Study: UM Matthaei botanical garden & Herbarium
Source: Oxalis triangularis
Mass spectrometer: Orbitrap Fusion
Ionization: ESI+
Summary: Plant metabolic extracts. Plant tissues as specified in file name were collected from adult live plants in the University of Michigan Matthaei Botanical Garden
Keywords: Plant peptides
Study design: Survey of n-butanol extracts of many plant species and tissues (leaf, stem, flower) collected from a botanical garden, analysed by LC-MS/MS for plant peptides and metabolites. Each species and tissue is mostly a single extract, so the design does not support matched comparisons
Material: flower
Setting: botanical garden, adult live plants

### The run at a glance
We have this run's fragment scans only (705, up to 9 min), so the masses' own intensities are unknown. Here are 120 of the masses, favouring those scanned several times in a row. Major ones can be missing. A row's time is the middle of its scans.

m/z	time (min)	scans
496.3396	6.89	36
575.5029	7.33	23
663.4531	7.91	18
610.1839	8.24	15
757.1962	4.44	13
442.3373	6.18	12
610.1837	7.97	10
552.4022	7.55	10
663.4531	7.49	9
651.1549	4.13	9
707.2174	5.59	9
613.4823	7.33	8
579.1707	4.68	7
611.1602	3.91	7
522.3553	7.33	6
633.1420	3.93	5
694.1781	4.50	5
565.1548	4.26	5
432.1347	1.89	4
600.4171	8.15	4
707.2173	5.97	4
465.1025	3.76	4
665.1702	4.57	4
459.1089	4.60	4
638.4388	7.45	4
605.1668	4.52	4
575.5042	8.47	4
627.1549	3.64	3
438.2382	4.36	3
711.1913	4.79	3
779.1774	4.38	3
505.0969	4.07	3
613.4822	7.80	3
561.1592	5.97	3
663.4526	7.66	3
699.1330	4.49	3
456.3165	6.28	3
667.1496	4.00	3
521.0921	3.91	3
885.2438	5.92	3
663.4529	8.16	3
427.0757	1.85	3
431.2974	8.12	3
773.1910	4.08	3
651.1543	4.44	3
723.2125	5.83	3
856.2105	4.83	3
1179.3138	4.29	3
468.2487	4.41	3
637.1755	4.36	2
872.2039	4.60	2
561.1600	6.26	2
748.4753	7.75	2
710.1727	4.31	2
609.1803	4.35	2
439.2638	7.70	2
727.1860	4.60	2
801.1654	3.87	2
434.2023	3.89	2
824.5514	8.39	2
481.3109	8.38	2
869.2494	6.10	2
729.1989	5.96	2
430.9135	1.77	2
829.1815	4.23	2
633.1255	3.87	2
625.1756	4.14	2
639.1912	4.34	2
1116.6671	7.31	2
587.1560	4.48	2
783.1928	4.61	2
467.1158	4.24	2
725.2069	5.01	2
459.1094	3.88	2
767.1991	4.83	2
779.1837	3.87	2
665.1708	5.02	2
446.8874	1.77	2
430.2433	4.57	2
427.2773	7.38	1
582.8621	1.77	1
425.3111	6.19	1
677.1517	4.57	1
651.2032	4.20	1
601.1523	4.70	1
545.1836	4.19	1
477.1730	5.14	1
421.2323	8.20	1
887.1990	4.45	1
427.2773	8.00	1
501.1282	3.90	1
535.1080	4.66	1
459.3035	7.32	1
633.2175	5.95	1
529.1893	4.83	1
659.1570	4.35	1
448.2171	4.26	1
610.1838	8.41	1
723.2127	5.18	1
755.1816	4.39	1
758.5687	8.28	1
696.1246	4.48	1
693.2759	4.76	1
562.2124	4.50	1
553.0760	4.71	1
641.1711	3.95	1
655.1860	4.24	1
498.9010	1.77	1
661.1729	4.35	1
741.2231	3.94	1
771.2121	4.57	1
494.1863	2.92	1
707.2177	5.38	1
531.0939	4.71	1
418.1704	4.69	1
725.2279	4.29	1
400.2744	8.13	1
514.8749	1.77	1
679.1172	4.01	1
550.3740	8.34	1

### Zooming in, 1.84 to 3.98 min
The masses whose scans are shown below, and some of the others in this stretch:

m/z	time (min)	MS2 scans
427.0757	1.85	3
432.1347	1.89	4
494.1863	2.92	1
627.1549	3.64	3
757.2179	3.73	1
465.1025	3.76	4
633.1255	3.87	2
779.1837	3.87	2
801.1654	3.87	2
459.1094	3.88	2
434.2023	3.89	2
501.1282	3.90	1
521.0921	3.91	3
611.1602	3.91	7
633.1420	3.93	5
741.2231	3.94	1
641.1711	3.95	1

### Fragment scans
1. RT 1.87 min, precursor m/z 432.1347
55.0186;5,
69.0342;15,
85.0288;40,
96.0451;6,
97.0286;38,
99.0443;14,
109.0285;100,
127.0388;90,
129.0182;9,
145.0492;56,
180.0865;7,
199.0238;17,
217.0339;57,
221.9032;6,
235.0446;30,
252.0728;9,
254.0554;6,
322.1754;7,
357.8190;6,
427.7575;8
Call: Ion C14H26NO14+, likely [M+NH4]+ of C14H22O14; structure open. (p = 0.99).
Annotated peaks:
- 55.0186 C3H3O+
- 69.0342 C4H5O+
- 85.0288 C4H5O2+
- 97.0286 C5H5O2+
- 99.0443 C5H7O2+
- 109.0285 C6H5O2+
- 127.0388 C6H7O3+
- 129.0182 C5H5O4+
- 145.0492 C6H9O4+
- 180.0865 C6H14NO5+
- 199.0238 C8H7O6+
- 217.0339 C8H9O7+
- 235.0446 C8H11O8+
- 252.0728 C8H14NO8+

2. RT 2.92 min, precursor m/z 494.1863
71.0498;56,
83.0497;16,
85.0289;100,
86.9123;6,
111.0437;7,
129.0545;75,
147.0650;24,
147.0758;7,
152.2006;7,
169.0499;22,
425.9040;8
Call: [M+NH4]+ of C20H28O13; a weak lead is COc1cc(C(=O)O)ccc1OC1OC(CO)C(O)C(O)C1OC1OC(C)C(O)C(O)C1O or something close to it. (p = 0.52).
Annotated peaks:
- 71.0498 C4H7O+
- 83.0497 C5H7O+
- 85.0289 C4H5O2+
- 111.0437 C6H7O2+
- 129.0545 C6H9O3+
- 147.0650 C6H11O4+
- 169.0499 C8H9O4+

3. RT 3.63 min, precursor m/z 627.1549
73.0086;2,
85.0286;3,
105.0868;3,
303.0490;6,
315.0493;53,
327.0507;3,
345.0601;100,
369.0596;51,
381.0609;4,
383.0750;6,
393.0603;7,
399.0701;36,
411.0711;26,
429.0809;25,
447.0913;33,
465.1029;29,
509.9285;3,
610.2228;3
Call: Ion C27H31O17+, likely [M+H]+ of C27H30O17; structure open. (p = 0.92).
Annotated peaks:
- 303.0490 C15H11O7+
- 315.0493 C16H11O7+
- 345.0601 C17H13O8+
- 369.0596 C19H13O8+
- 383.0750 C20H15O8+
- 399.0701 C20H15O9+
- 429.0809 C21H17O10+
- 447.0913 C21H19O11+
- 465.1029 C21H21O12+

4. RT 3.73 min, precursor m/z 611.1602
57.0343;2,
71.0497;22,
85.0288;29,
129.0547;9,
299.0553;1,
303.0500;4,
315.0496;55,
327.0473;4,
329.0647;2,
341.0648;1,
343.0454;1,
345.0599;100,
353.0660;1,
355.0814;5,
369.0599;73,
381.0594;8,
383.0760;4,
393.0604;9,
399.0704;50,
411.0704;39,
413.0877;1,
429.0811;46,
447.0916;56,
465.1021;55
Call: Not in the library, but it fragments like isovitexin 2''-O-rhamnoside (CC1OC(OC2C(c3c(O)cc4oc(-c5ccc(O)cc5)cc(=O)c4c3O)OC(CO)C(O)C2O)C(O)C(O)C1O) offset by +31.9898 = +O2. Formula C27H30O16, [M+H]+. Likely change: two more oxygens. Treat the relationship as a lead only.
Annotated peaks:
- 71.0497 C4H7O+
- 85.0288 C4H5O2+
- 129.0547 C6H9O3+
- 299.0553 C16H11O6+
- 303.0500 C15H11O7+
- 315.0496 C16H11O7+
- 329.0647 C17H13O7+
- 341.0648 C18H13O7+
- 345.0599 C17H13O8+
- 355.0814 C19H15O7+
- 369.0599 C19H13O8+
- 383.0760 C20H15O8+
- 399.0704 C20H15O9+
- 429.0811 C21H17O10+
- 447.0916 C21H19O11+
- 465.1021 C21H21O12+

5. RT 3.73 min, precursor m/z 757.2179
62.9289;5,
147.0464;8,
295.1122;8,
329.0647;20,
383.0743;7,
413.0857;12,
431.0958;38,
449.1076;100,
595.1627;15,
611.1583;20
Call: The ion is C33H41O20+. (p = 0.99).
Annotated peaks:
- 295.1122 C22H15O+
- 329.0647 C17H13O7+
- 413.0857 C21H17O9+
- 431.0958 C21H19O10+
- 449.1076 C21H21O11+
- 611.1583 C27H31O16+

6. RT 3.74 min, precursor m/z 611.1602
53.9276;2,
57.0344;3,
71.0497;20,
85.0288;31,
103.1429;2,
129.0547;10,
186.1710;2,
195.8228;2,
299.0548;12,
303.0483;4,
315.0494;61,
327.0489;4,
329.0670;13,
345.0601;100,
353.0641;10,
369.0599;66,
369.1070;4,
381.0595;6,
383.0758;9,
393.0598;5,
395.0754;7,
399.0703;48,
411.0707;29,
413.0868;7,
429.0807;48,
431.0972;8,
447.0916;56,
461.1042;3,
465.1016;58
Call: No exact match. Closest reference: Neoeriocitrin, CC1OC(OC2C(Oc3cc(O)c4c(c3)OC(c3ccc(O)c(O)c3)CC4=O)OC(CO)C(O)C2O)C(O)C(O)C1O ([M+H-H2O]+ 579.1708), shifted by +31.9898 (+O2). That gives C27H31O16+. Most simply two more oxygens, position undetermined. The scaffold is a hypothesis.
Annotated peaks:
- 71.0497 C4H7O+
- 85.0288 C4H5O2+
- 129.0547 C6H9O3+
- 299.0548 C16H11O6+
- 315.0494 C16H11O7+
- 327.0489 C17H11O7+
- 329.0670 C17H13O7+
- 345.0601 C17H13O8+
- 353.0641 C19H13O7+
- 369.0599 C19H13O8+
- 383.0758 C20H15O8+
- 399.0703 C20H15O9+
- 413.0868 C21H17O9+
- 429.0807 C21H17O10+
- 431.0972 C21H19O10+
- 447.0916 C21H19O11+
- 465.1016 C21H21O12+

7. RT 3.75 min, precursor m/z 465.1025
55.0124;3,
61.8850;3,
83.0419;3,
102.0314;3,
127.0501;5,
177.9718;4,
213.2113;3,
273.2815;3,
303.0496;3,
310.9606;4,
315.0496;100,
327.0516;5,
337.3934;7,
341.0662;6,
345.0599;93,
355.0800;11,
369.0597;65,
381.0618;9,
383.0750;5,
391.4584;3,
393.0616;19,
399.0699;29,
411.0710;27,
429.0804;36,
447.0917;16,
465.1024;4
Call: The ion is C21H21O12+. (p = 1.00).
Annotated peaks:
- 315.0496 C16H11O7+
- 327.0516 C17H11O7+
- 341.0662 C18H13O7+
- 345.0599 C17H13O8+
- 355.0800 C19H15O7+
- 369.0597 C19H13O8+
- 381.0618 C20H13O8+
- 383.0750 C20H15O8+
- 393.0616 C21H13O8+
- 399.0699 C20H15O9+
- 411.0710 C21H15O9+
- 429.0804 C21H17O10+
- 447.0917 C21H19O11+
- 465.1024 precursor

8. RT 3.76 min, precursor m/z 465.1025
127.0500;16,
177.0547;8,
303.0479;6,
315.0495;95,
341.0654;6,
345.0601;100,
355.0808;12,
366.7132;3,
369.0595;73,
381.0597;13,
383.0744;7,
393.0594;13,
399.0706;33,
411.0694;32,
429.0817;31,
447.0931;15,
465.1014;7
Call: The ion is C21H21O12+. (p = 1.00).
Annotated peaks:
- 177.0547 C10H9O3+
- 315.0495 C16H11O7+
- 341.0654 C18H13O7+
- 345.0601 C17H13O8+
- 355.0808 C19H15O7+
- 369.0595 C19H13O8+
- 381.0597 C20H13O8+
- 393.0594 C21H13O8+
- 399.0706 C20H15O9+
- 411.0694 C21H15O9+
- 429.0817 C21H17O10+
- 447.0931 C21H19O11+
- 465.1014 precursor

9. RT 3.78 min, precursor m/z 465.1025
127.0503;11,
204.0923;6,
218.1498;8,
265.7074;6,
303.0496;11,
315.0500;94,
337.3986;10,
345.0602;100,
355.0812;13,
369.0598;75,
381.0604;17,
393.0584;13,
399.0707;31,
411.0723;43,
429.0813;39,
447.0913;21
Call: The ion is C21H21O12+. (p = 1.00).
Annotated peaks:
- 303.0496 C15H11O7+
- 315.0500 C16H11O7+
- 345.0602 C17H13O8+
- 355.0812 C19H15O7+
- 369.0598 C19H13O8+
- 381.0604 C20H13O8+
- 399.0707 C20H15O9+
- 411.0723 C21H15O9+
- 429.0813 C21H17O10+
- 447.0913 C21H19O11+

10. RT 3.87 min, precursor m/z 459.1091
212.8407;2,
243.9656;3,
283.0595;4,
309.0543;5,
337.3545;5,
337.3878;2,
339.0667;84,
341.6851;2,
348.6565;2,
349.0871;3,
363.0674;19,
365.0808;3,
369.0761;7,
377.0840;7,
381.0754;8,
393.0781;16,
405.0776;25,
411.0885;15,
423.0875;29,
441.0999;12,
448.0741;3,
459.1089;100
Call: Losses from the precursor: H2O to 441.0999, 2 H2O to 423.0875, 3 H2O to 405.0776. Formula candidates: C21H24NaO8S+, score 0.18.

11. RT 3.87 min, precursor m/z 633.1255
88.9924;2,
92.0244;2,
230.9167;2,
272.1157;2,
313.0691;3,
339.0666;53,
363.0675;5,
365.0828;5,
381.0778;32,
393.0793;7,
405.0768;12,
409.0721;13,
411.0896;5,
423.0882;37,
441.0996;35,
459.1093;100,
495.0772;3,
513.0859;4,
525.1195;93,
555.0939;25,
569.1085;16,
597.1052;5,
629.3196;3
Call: Losses from the precursor: CH2O2 + H2O to 569.1085. Formula candidates: C20H29N2O21+, score 0.36.

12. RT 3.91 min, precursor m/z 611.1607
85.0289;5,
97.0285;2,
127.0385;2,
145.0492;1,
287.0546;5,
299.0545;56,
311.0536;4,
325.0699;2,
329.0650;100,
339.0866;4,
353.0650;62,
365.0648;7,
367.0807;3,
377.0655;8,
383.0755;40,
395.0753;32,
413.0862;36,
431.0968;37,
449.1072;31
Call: The ion is C27H31O16+. (p = 1.00). Likely class: Flavonoids.
Annotated peaks:
- 85.0289 C4H5O2+
- 287.0546 C15H11O6+
- 299.0545 C16H11O6+
- 329.0650 C17H13O7+
- 339.0866 C19H15O6+
- 353.0650 C19H13O7+
- 383.0755 C20H15O8+
- 413.0862 C21H17O9+
- 431.0968 C21H19O10+
- 449.1072 C21H21O11+

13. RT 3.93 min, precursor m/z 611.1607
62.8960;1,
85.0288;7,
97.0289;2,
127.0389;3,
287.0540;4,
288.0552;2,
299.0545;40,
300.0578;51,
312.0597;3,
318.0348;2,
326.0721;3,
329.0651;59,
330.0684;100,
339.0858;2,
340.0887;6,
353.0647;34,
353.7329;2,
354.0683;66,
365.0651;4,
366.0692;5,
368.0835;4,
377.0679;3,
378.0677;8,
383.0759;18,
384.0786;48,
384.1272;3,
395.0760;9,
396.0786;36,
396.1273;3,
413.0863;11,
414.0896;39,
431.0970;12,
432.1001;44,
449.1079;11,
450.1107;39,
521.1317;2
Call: The ion is C27H31O16+. (p = 1.00). Likely class: Flavonoids.
Annotated peaks:
- 85.0288 C4H5O2+
- 287.0540 C15H11O6+
- 299.0545 C16H11O6+
- 329.0651 C17H13O7+
- 353.0647 C19H13O7+
- 383.0759 C20H15O8+
- 413.0863 C21H17O9+
- 431.0970 C21H19O10+
- 449.1079 C21H21O11+

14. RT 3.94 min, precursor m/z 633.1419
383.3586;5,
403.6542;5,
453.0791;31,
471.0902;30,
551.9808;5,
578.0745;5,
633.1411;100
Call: This mass peaks at the same time as that of scan 4, and together they fit one molecule, C27H30O16, as [M+H]+ there and [M+Na]+ here. The ion is then C27H30NaO16+.
Annotated peaks:
- 453.0791 C21H18NaO10+
- 471.0902 C21H20NaO11+
- 633.1411 precursor
Chance of each structure for C27H30O16 [M+Na]+:
- O=c1c(O)c(-c2ccc(O)cc2)oc2c(C3OC(CO)C(O)C(O)C3O)c(OC3OC(CO)C(O)C(O)C3O)cc(O)c12 0.12
- O=C(O)c1cc(O)c2c(c1)C(O)(C1OC(CO)C(O)C(O)C1O)c1cccc(OC3OC(CO)C(O)C(O)C3O)c1C2=O 0.10
- O=c1c(-c2ccc(OC3OC(CO)C(O)C(O)C3O)c(O)c2)coc2c(OC3OC(CO)C(O)C(O)C3O)c(O)ccc12 0.05
- not listed 0.73

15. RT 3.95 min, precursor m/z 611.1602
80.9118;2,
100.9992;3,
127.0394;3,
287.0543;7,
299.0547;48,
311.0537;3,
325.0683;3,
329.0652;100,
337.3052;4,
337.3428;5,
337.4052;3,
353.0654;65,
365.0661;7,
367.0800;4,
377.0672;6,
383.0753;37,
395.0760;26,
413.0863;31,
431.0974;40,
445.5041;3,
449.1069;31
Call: The ion is C27H31O16+. (p = 1.00).
Annotated peaks:
- 287.0543 C15H11O6+
- 299.0547 C16H11O6+
- 329.0652 C17H13O7+
- 353.0654 C19H13O7+
- 383.0753 C20H15O8+
- 413.0863 C21H17O9+
- 431.0974 C21H19O10+
- 449.1069 C21H21O11+

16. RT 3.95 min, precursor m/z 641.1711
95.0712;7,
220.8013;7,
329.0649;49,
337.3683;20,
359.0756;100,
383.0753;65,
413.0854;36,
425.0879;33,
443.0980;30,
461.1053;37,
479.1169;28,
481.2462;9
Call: Ion C28H33O17+, likely [M+H]+ of C28H32O17; structure open. (p = 0.92).
Annotated peaks:
- 329.0649 C17H13O7+
- 359.0756 C18H15O8+
- 383.0753 C20H15O8+
- 413.0854 C21H17O9+
- 443.0980 C22H19O10+
- 479.1169 C22H23O12+

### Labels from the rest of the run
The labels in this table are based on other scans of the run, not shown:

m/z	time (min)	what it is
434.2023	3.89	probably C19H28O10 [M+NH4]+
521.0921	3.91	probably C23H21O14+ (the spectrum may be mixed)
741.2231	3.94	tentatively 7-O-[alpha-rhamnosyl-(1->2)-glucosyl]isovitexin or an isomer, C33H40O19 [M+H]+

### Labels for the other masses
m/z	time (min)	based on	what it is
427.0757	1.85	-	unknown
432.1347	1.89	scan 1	probably C14H22O14 [M+NH4]+
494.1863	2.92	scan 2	tentatively COc1cc(C(=O)O)ccc1OC1OC(CO)C(O)C(O)C1OC1OC(C)C(O)C(O)C1O or an isomer, C20H28O13 [M+NH4]+
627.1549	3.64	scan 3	probably C27H30O17 [M+H]+
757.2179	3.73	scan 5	C33H41O20+
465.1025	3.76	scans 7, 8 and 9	C21H21O12+
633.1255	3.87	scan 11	unknown
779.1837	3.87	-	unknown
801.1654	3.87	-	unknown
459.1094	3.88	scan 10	unknown
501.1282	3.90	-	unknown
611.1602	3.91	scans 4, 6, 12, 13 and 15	probably C27H30O16 [M+H]+
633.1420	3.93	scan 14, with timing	probably [M+Na]+ of the molecule that gives 611.1602 (C27H30O16)
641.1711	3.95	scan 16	probably C28H32O17 [M+H]+

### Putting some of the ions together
- At 3.91 min, 2 masses probably come from one molecule, C27H30O16: 611.1602 [M+H]+ and 633.1420 [M+Na]+.